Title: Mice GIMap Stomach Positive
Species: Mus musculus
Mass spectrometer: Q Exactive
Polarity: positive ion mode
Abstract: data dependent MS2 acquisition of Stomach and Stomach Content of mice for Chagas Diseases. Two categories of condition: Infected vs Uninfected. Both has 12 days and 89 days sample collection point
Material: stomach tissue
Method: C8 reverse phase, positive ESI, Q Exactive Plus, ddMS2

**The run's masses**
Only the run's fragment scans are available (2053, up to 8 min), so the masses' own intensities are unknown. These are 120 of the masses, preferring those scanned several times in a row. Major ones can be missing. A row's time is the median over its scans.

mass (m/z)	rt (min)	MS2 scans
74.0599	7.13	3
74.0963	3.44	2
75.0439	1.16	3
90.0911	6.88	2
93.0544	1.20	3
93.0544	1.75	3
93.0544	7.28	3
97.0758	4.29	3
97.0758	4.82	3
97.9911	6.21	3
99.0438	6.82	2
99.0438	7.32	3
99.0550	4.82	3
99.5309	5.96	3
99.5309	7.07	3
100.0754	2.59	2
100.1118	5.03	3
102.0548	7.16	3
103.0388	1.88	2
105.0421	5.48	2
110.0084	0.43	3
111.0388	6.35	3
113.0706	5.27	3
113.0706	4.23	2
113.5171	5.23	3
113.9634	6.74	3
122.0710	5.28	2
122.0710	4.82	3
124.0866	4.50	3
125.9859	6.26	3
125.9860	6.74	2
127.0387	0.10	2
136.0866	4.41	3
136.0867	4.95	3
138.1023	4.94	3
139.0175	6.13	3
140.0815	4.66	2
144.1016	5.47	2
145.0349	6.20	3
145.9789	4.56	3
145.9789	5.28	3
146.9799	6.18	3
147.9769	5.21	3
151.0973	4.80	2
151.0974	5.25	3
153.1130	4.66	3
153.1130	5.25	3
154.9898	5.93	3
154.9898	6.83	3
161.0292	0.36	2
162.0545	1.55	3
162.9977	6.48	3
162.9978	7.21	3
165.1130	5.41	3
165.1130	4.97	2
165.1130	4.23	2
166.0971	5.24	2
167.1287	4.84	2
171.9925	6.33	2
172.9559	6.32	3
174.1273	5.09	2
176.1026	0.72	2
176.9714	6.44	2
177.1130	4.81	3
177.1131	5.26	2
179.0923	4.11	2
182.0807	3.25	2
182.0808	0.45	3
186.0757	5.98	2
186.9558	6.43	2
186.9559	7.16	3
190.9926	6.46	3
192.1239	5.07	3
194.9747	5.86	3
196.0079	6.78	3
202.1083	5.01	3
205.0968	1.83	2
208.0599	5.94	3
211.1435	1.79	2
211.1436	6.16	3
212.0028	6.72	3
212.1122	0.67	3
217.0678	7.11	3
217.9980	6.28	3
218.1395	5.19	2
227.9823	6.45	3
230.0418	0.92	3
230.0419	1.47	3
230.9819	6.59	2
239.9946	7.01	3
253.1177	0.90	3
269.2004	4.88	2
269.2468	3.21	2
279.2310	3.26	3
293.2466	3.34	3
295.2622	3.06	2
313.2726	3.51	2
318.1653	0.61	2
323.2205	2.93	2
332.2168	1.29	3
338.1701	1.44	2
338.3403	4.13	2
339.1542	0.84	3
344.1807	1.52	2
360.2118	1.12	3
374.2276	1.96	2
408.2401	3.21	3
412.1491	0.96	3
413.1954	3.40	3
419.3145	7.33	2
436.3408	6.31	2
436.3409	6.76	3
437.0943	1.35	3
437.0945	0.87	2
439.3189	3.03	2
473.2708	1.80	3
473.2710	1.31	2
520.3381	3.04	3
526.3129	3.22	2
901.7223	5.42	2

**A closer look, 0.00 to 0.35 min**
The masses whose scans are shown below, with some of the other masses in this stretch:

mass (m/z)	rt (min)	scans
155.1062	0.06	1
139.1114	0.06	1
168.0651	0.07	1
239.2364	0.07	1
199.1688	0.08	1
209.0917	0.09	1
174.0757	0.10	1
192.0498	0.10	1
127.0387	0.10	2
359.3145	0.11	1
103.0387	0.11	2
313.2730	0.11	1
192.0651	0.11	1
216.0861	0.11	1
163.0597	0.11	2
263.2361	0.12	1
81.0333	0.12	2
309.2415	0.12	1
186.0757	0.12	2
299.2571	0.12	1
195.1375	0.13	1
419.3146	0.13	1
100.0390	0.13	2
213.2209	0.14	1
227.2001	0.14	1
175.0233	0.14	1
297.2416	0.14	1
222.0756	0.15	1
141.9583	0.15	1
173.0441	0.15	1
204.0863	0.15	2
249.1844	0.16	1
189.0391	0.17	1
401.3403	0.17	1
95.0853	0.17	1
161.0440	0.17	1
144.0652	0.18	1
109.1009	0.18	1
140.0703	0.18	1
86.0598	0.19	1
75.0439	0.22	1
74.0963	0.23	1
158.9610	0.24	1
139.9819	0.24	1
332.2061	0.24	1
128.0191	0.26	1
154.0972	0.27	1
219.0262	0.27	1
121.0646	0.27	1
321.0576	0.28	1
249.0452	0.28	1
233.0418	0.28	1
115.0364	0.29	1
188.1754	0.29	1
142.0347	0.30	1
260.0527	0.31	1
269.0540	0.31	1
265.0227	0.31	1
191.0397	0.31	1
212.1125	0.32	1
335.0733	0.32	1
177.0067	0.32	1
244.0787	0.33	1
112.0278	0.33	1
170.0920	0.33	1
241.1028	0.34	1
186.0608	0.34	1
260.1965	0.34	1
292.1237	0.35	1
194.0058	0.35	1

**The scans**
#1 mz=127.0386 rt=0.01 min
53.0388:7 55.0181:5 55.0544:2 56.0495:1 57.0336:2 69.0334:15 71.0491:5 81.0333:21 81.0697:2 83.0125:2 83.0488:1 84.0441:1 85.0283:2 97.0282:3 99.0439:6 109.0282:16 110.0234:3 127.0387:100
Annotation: Composition C6H7O3+; not identified further. (p = 1.00).
Peak assignments: 127.0387: C6H7O3+ (precursor); 109.0282: C6H5O2+ (loss of H2O); 99.0439: C5H7O2+ (loss of CO); 97.0282: C5H5O2+ (loss of CH2O); 85.0283: C4H5O2+ (loss of C2H2O); 83.0488: C5H7O+ (loss of CO2); 83.0125: C4H3O2+ (loss of C2H4O); 81.0333: C5H5O+ (loss of CH2O2); 71.0491: C4H7O+ (loss of C2O2); 69.0334: C4H5O+ (loss of C2H2O2); 57.0336: C3H5O+ (loss of C3H2O2); 55.0544: C4H7+ (loss of C2O3); 55.0181: C3H3O+ (loss of C3H4O2); 53.0388: C4H5+ (loss of C2H2O3)

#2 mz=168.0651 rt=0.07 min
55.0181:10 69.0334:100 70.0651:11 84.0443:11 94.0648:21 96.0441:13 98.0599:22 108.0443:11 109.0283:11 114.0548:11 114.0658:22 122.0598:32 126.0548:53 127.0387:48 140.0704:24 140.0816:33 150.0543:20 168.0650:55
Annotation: Composition C8H10NO3+; not identified further. (p = 0.99).
Peak assignments: 168.0650: C8H10NO3+ (precursor); 150.0543: C8H8NO2+ (loss of H2O); 140.0704: C7H10NO2+ (loss of CO); 127.0387: C6H7O3+ (loss of C2H3N); 126.0548: C6H8NO2+ (loss of C2H2O); 122.0598: C7H8NO+ (loss of CH2O2); 114.0548: C5H8NO2+ (loss of C3H2O); 109.0283: C6H5O2+ (loss of C2H5NO); 108.0443: C6H6NO+ (loss of C2H4O2); 98.0599: C5H8NO+ (loss of C3H2O2); 96.0441: C5H6NO+ (loss of C3H4O2); 94.0648: C6H8N+ (loss of C2H2O3); 84.0443: C4H6NO+ (loss of C4H4O2); 70.0651: C4H8N+ (loss of C4H2O3); 69.0334: C4H5O+ (loss of C4H5NO2); 55.0181: C3H3O+

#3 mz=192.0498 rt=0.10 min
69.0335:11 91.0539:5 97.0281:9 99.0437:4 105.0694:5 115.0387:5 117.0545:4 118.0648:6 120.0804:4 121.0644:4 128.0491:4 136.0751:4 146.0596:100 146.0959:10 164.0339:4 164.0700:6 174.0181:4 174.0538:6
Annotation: Best ion formula, uncertain: C6H10NO6+. Some main peaks are unassigned, so the spectrum may be mixed.

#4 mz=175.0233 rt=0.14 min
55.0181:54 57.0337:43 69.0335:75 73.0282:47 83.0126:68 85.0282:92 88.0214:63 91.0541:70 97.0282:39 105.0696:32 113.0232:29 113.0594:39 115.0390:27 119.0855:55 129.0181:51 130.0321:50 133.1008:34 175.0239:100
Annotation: Composition C6H7O6+; not identified further. (p = 0.99).
Peak assignments: 175.0239: C6H7O6+ (precursor); 129.0181: C5H5O4+ (loss of CH2O2); 113.0232: C5H5O3+ (loss of CH2O3); 97.0282: C5H5O2+ (loss of CH2O4); 85.0282: C4H5O2+ (loss of C2H2O4); 83.0126: C4H3O2+ (loss of C2H4O4); 73.0282: C3H5O2+; 69.0335: C4H5O+; 57.0337: C3H5O+; 55.0181: C3H3O+

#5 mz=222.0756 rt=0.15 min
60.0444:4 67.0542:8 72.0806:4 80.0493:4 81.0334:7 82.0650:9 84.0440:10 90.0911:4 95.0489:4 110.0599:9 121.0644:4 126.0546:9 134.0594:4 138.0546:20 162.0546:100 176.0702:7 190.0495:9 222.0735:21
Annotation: Likely formula C11H11NO4 ([M+H]+, ion C11H12NO4+). (p = 0.79).
Structure candidates for C11H11NO4 [M+H]+, most likely first: 0.27 Methyl 5-hydroxyoxindole-3-acetate, COC(=O)CC1C(=O)Nc2ccc(O)cc21; 0.07 3,5-dihydroxy-3-(2-oxopropyl)-1H-indol-2-one, CC(=O)CC1(O)C(=O)Nc2ccc(O)cc21; 0.66 something else
Peak assignments: 222.0735: C11H12NO4+ (precursor); 190.0495: C10H8NO3+ (loss of CH4O); 176.0702: C10H10NO2+ (loss of CH2O2); 162.0546: C9H8NO2+ (loss of C2H4O2); 138.0546: C7H8NO2+ (loss of C4H4O2); 134.0594: C8H8NO+ (loss of C3H4O3); 126.0546: C6H8NO2+ (loss of C5H4O2); 121.0644: C8H9O+; 110.0599: C6H8NO+; 95.0489: C6H7O+; 84.0440: C4H6NO+; 82.0650: C5H8N+; 81.0334: C5H5O+; 67.0542: C5H7+; 60.0444: C2H6NO+

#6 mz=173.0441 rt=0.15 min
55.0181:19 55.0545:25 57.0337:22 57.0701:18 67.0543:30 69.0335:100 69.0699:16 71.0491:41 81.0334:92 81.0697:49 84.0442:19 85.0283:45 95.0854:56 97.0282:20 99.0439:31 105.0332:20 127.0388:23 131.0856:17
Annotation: Composition C7H9O5+; not identified further. (p = 0.93).
Peak assignments: 127.0388: C6H7O3+ (loss of CH2O2); 99.0439: C5H7O2+ (loss of C2H2O3); 97.0282: C5H5O2+ (loss of C2H4O3); 85.0283: C4H5O2+ (loss of C3H4O3); 81.0334: C5H5O+ (loss of C2H4O4); 71.0491: C4H7O+; 69.0335: C4H5O+; 67.0543: C5H7+; 57.0701: C4H9+; 57.0337: C3H5O+; 55.0545: C4H7+; 55.0181: C3H3O+

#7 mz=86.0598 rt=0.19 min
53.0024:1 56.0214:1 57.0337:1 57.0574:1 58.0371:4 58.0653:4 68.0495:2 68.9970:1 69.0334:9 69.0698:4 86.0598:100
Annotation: Composition C4H8NO+; not identified further. Possibly formed in the source. (p = 0.95).
Peak assignments: 86.0598: C4H8NO+ (precursor); 69.0334: C4H5O+ (loss of NH3); 68.0495: C4H6N+ (loss of H2O); 58.0653: C3H8N+ (loss of CO); 57.0337: C3H5O+ (loss of CH3N)

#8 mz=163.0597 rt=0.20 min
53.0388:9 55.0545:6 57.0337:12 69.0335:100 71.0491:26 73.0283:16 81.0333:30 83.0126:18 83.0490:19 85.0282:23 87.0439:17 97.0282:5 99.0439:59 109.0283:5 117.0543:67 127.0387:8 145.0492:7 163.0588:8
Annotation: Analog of Glucono-1,5-lactone (O=C1OC(CO)C(O)C(O)C1O); mass difference -15.9949, -O. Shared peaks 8, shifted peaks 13. Ion C6H11O5+, neutral C6H10O5. Treat the relationship as a lead only.
Peak assignments: 163.0588: C6H11O5+ (precursor); 127.0387: C6H7O3+ (loss of 2 H2O); 117.0543: C5H9O3+ (loss of CH2O2); 109.0283: C6H5O2+ (loss of 3 H2O); 99.0439: C5H7O2+ (loss of CH2O2 + H2O); 97.0282: C5H5O2+; 87.0439: C4H7O2+ (loss of C2H4O3); 85.0282: C4H5O2+ (loss of C2H6O3); 83.0490: C5H7O+ (loss of CH4O4); 83.0126: C4H3O2+; 81.0333: C5H5O+; 73.0283: C3H5O2+ (loss of C3H6O3); 71.0491: C4H7O+ (loss of C2H4O4); 69.0335: C4H5O+ (loss of C2H6O4); 57.0337: C3H5O+; 55.0545: C4H7+; 53.0388: C4H5+

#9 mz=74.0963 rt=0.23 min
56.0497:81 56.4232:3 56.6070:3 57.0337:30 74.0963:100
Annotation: Composition C4H12N+; not identified further.

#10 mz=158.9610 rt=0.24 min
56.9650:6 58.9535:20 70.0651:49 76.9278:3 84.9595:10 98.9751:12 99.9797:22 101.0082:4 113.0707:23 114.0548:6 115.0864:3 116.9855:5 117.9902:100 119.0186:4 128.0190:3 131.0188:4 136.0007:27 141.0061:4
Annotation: Reads as iron adduct ion (FeC3H5NO3+). This scan alone may not settle the call. (p = 0.95)

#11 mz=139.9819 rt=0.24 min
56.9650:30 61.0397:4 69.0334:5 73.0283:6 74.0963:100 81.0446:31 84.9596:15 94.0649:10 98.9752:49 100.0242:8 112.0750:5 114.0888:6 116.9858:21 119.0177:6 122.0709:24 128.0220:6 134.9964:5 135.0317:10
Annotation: Reads as inorganic or metal-containing ion. This scan alone may not settle the call. (p = 0.78)

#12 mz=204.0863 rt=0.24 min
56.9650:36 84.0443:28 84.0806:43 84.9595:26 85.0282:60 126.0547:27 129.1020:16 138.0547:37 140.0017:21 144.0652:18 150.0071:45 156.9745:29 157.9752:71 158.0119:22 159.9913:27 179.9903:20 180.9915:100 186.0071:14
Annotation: Best ion formula, uncertain: C8H14NO5+. Some main peaks are unassigned, so the spectrum may be mixed.

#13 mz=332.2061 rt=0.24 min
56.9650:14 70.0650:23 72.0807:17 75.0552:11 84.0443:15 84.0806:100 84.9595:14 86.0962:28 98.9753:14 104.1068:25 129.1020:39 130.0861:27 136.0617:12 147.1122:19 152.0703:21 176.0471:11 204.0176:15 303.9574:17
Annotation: By mass alone: 147.1122 C6H15N2O2+, 136.0617 C5H6N5+, 130.0861 C6H12NO2+, 129.1020 C6H13N2O+, 104.1068 C5H14NO+, 86.0962 C5H12N+, 84.0806 C5H10N+, 84.0443 C4H6NO+, 75.0552 C2H7N2O+, 72.0807 C4H10N+, 70.0650 C4H8N+. No confident formula. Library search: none.

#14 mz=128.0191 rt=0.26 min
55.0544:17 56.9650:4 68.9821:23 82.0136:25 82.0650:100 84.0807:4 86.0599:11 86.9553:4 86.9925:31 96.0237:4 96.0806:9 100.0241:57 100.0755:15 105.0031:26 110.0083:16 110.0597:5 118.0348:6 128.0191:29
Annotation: Reads as magnesium adduct ion (MgC3H6NO3+). (p = 0.87)

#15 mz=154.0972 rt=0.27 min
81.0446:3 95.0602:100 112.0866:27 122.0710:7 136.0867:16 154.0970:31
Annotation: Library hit: N-Acetylhistamine; C7H11N3O; [M+H]+; c1(CCN=C(C)O)cnc[nH]1. (Organic acids and derivatives > Carboxylic acids and derivatives).
Peak assignments: 154.0970: C7H12N3O+ (precursor); 136.0867: C7H10N3+ (loss of H2O); 112.0866: C5H10N3+ (loss of C2H2O); 95.0602: C5H7N2+ (loss of C2H5NO)

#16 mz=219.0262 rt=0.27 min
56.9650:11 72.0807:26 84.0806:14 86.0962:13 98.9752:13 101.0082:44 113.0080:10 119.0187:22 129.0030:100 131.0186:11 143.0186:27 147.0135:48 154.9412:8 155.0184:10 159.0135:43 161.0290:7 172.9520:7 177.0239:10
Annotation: No confident formula. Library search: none.

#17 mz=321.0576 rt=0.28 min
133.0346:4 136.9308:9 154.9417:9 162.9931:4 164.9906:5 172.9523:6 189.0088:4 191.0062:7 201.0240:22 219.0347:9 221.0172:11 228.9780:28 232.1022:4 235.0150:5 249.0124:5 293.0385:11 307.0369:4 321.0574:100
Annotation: No confident formula. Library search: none.

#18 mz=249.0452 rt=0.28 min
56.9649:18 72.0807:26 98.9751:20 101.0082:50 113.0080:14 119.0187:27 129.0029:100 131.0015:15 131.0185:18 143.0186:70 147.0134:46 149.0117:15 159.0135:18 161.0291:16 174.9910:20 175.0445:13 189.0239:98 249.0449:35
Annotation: Losses from the precursor: C2H4O2 to 189.0239, C2H2O3 to 175.0445. No confident formula. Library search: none.

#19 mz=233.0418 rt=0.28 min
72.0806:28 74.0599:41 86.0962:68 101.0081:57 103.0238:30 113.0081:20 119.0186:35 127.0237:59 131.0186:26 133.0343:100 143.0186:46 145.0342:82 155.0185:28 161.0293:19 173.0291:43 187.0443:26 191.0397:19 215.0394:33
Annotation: By mass alone: 74.0599 C3H8NO+, 72.0806 C4H10N+. No confident formula. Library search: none.

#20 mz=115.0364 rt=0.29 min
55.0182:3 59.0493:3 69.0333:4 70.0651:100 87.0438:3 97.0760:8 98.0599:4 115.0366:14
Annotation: No confident formula. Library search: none.

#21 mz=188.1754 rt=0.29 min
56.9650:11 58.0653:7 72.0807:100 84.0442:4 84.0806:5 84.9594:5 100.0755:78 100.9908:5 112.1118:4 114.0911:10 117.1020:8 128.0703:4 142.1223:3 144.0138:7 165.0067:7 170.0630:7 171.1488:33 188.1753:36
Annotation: Level 3: C9H21N3O | [M+H]+ | N1-Acetylspermidine or isomer | CC(=O)NCCCNCCCCN. Belongs to Carboximidic acids and derivatives.
Peak assignments: 188.1753: C9H22N3O+ (precursor); 171.1488: C9H19N2O+ (loss of NH3); 117.1020: C5H13N2O+ (loss of C4H9N); 114.0911: C6H12NO+ (loss of C3H10N2); 112.1118: C7H14N+ (loss of C2H8N2O); 100.0755: C5H10NO+ (loss of C4H12N2); 84.0806: C5H10N+; 72.0807: C4H10N+; 58.0653: C3H8N+

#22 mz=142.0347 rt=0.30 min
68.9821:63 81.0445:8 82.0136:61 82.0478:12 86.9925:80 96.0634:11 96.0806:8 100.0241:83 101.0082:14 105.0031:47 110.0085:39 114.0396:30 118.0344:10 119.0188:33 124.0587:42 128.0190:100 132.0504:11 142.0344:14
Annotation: Losses from the precursor: CO to 114.0396, CH4O to 110.0085, C2H2O to 100.0241, C2H4O2 to 82.0136. No confident formula. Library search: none.

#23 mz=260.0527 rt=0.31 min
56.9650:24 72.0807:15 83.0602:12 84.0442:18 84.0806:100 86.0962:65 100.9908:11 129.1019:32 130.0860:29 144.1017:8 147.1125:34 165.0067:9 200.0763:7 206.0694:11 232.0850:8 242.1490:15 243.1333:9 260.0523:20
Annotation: By mass alone: 84.0442 C4H6NO+, 83.0602 C4H7N2+, 72.0807 C4H10N+. No confident formula. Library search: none.

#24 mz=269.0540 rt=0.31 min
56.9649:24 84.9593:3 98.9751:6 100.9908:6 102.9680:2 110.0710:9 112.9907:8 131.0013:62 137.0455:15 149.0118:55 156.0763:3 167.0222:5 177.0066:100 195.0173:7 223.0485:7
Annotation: Reads as metal adduct ion. (p = 0.70)

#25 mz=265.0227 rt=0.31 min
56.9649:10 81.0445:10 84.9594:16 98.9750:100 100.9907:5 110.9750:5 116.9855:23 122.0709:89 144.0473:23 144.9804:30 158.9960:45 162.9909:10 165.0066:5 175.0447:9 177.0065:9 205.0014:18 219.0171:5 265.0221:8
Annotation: Losses from the precursor: C2H4O2 to 205.0014, C6H12O6 to 84.9594. By mass alone: 81.0445 C4H5N2+. Ranked ion formulas (unconfirmed): C6H9N4O6S+, score 0.25. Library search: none.

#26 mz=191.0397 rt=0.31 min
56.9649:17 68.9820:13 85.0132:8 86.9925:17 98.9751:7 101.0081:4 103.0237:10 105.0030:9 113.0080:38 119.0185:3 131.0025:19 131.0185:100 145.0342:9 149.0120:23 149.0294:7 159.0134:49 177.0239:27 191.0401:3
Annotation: Losses from the precursor: CH4O to 159.0134, C2H4O2 to 131.0185. No confident formula. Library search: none.

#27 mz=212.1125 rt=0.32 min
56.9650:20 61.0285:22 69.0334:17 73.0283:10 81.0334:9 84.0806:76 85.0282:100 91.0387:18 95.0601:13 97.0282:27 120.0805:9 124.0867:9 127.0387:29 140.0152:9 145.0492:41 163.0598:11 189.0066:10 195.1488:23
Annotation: Composition C7H18NO6+; not identified further. (p = 1.00). Class: Organooxygen compounds.
Peak assignments: 163.0598: C6H11O5+; 145.0492: C6H9O4+; 127.0387: C6H7O3+; 97.0282: C5H5O2+; 91.0387: C3H7O3+; 85.0282: C4H5O2+; 81.0334: C5H5O+; 73.0283: C3H5O2+; 69.0334: C4H5O+; 61.0285: C2H5O2+

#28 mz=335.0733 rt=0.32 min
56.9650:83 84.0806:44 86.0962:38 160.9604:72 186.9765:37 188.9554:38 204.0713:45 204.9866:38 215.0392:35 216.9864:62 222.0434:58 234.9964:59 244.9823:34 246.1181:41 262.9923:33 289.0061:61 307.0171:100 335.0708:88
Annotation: By mass alone: 86.0962 C5H12N+, 84.0806 C5H10N+. No confident formula. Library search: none.

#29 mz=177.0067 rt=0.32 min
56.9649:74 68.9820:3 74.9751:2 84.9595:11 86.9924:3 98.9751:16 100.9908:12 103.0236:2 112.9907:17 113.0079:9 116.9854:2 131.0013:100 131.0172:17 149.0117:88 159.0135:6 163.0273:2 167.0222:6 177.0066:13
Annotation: Reads as metal adduct ion. (p = 0.73)

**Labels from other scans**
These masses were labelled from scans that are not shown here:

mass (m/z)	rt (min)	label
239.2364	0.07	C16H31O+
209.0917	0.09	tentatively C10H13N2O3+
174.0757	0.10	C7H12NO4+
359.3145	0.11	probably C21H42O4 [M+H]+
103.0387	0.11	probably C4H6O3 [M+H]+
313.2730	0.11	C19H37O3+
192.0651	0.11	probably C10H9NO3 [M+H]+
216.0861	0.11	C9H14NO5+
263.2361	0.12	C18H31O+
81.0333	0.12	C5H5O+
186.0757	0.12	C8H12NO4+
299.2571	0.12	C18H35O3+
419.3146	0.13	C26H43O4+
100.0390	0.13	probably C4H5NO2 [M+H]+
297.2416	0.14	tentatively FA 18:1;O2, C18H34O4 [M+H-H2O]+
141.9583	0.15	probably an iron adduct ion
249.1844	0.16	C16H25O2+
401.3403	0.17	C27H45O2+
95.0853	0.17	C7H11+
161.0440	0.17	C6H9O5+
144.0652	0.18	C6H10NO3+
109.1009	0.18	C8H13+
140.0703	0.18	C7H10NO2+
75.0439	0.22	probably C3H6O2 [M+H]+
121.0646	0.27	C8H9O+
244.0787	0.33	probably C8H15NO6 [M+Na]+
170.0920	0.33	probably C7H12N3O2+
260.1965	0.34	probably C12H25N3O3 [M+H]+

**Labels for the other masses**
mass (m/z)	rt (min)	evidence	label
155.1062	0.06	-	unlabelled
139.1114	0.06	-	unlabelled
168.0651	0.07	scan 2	C8H10NO3+
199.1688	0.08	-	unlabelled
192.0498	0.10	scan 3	tentatively C6H10NO6+ (the spectrum may be mixed)
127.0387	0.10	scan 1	C6H7O3+
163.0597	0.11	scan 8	C6H11O5+
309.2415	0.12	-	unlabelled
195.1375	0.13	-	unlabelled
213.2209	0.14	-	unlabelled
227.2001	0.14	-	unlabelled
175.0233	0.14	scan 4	C6H7O6+
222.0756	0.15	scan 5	probably C11H11NO4 [M+H]+
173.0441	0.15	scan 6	C7H9O5+
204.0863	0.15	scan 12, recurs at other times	tentatively C8H14NO5+ (the spectrum may be mixed) (perhaps background, or a peak's tail)
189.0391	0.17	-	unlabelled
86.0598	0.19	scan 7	probably C4H8NO+
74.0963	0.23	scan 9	probably C4H12N+
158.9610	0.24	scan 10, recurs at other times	probably an iron adduct ion (perhaps background, or a peak's tail)
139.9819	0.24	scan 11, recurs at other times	probably an inorganic or metal-containing ion (perhaps background, or a peak's tail)
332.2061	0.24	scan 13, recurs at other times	unlabelled (perhaps background, or a peak's tail)
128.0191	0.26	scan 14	probably a magnesium adduct ion
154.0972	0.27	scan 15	putatively N-Acetylhistamine, C7H11N3O [M+H]+
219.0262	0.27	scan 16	unlabelled
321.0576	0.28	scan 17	unlabelled
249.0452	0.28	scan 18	unlabelled
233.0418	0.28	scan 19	unlabelled
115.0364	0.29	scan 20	unlabelled
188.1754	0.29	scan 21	tentatively N1-Acetylspermidine or an isomer, C9H21N3O [M+H]+
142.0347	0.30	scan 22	unlabelled
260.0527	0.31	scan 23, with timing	probably [M+K]+ of the molecule that gives 244.0787 (C8H15NO6)
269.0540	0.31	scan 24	probably a metal adduct ion
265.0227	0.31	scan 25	unlabelled
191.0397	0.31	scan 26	unlabelled
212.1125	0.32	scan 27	C7H18NO6+
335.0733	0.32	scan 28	unlabelled
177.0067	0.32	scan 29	probably a metal adduct ion
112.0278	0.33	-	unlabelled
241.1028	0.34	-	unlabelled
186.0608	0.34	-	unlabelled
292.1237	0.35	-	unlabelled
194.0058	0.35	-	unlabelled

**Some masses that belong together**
- At 0.33 min, 2 masses probably come from one molecule, C8H15NO6: 244.0787 [M+Na]+ and 260.0527 [M+K]+.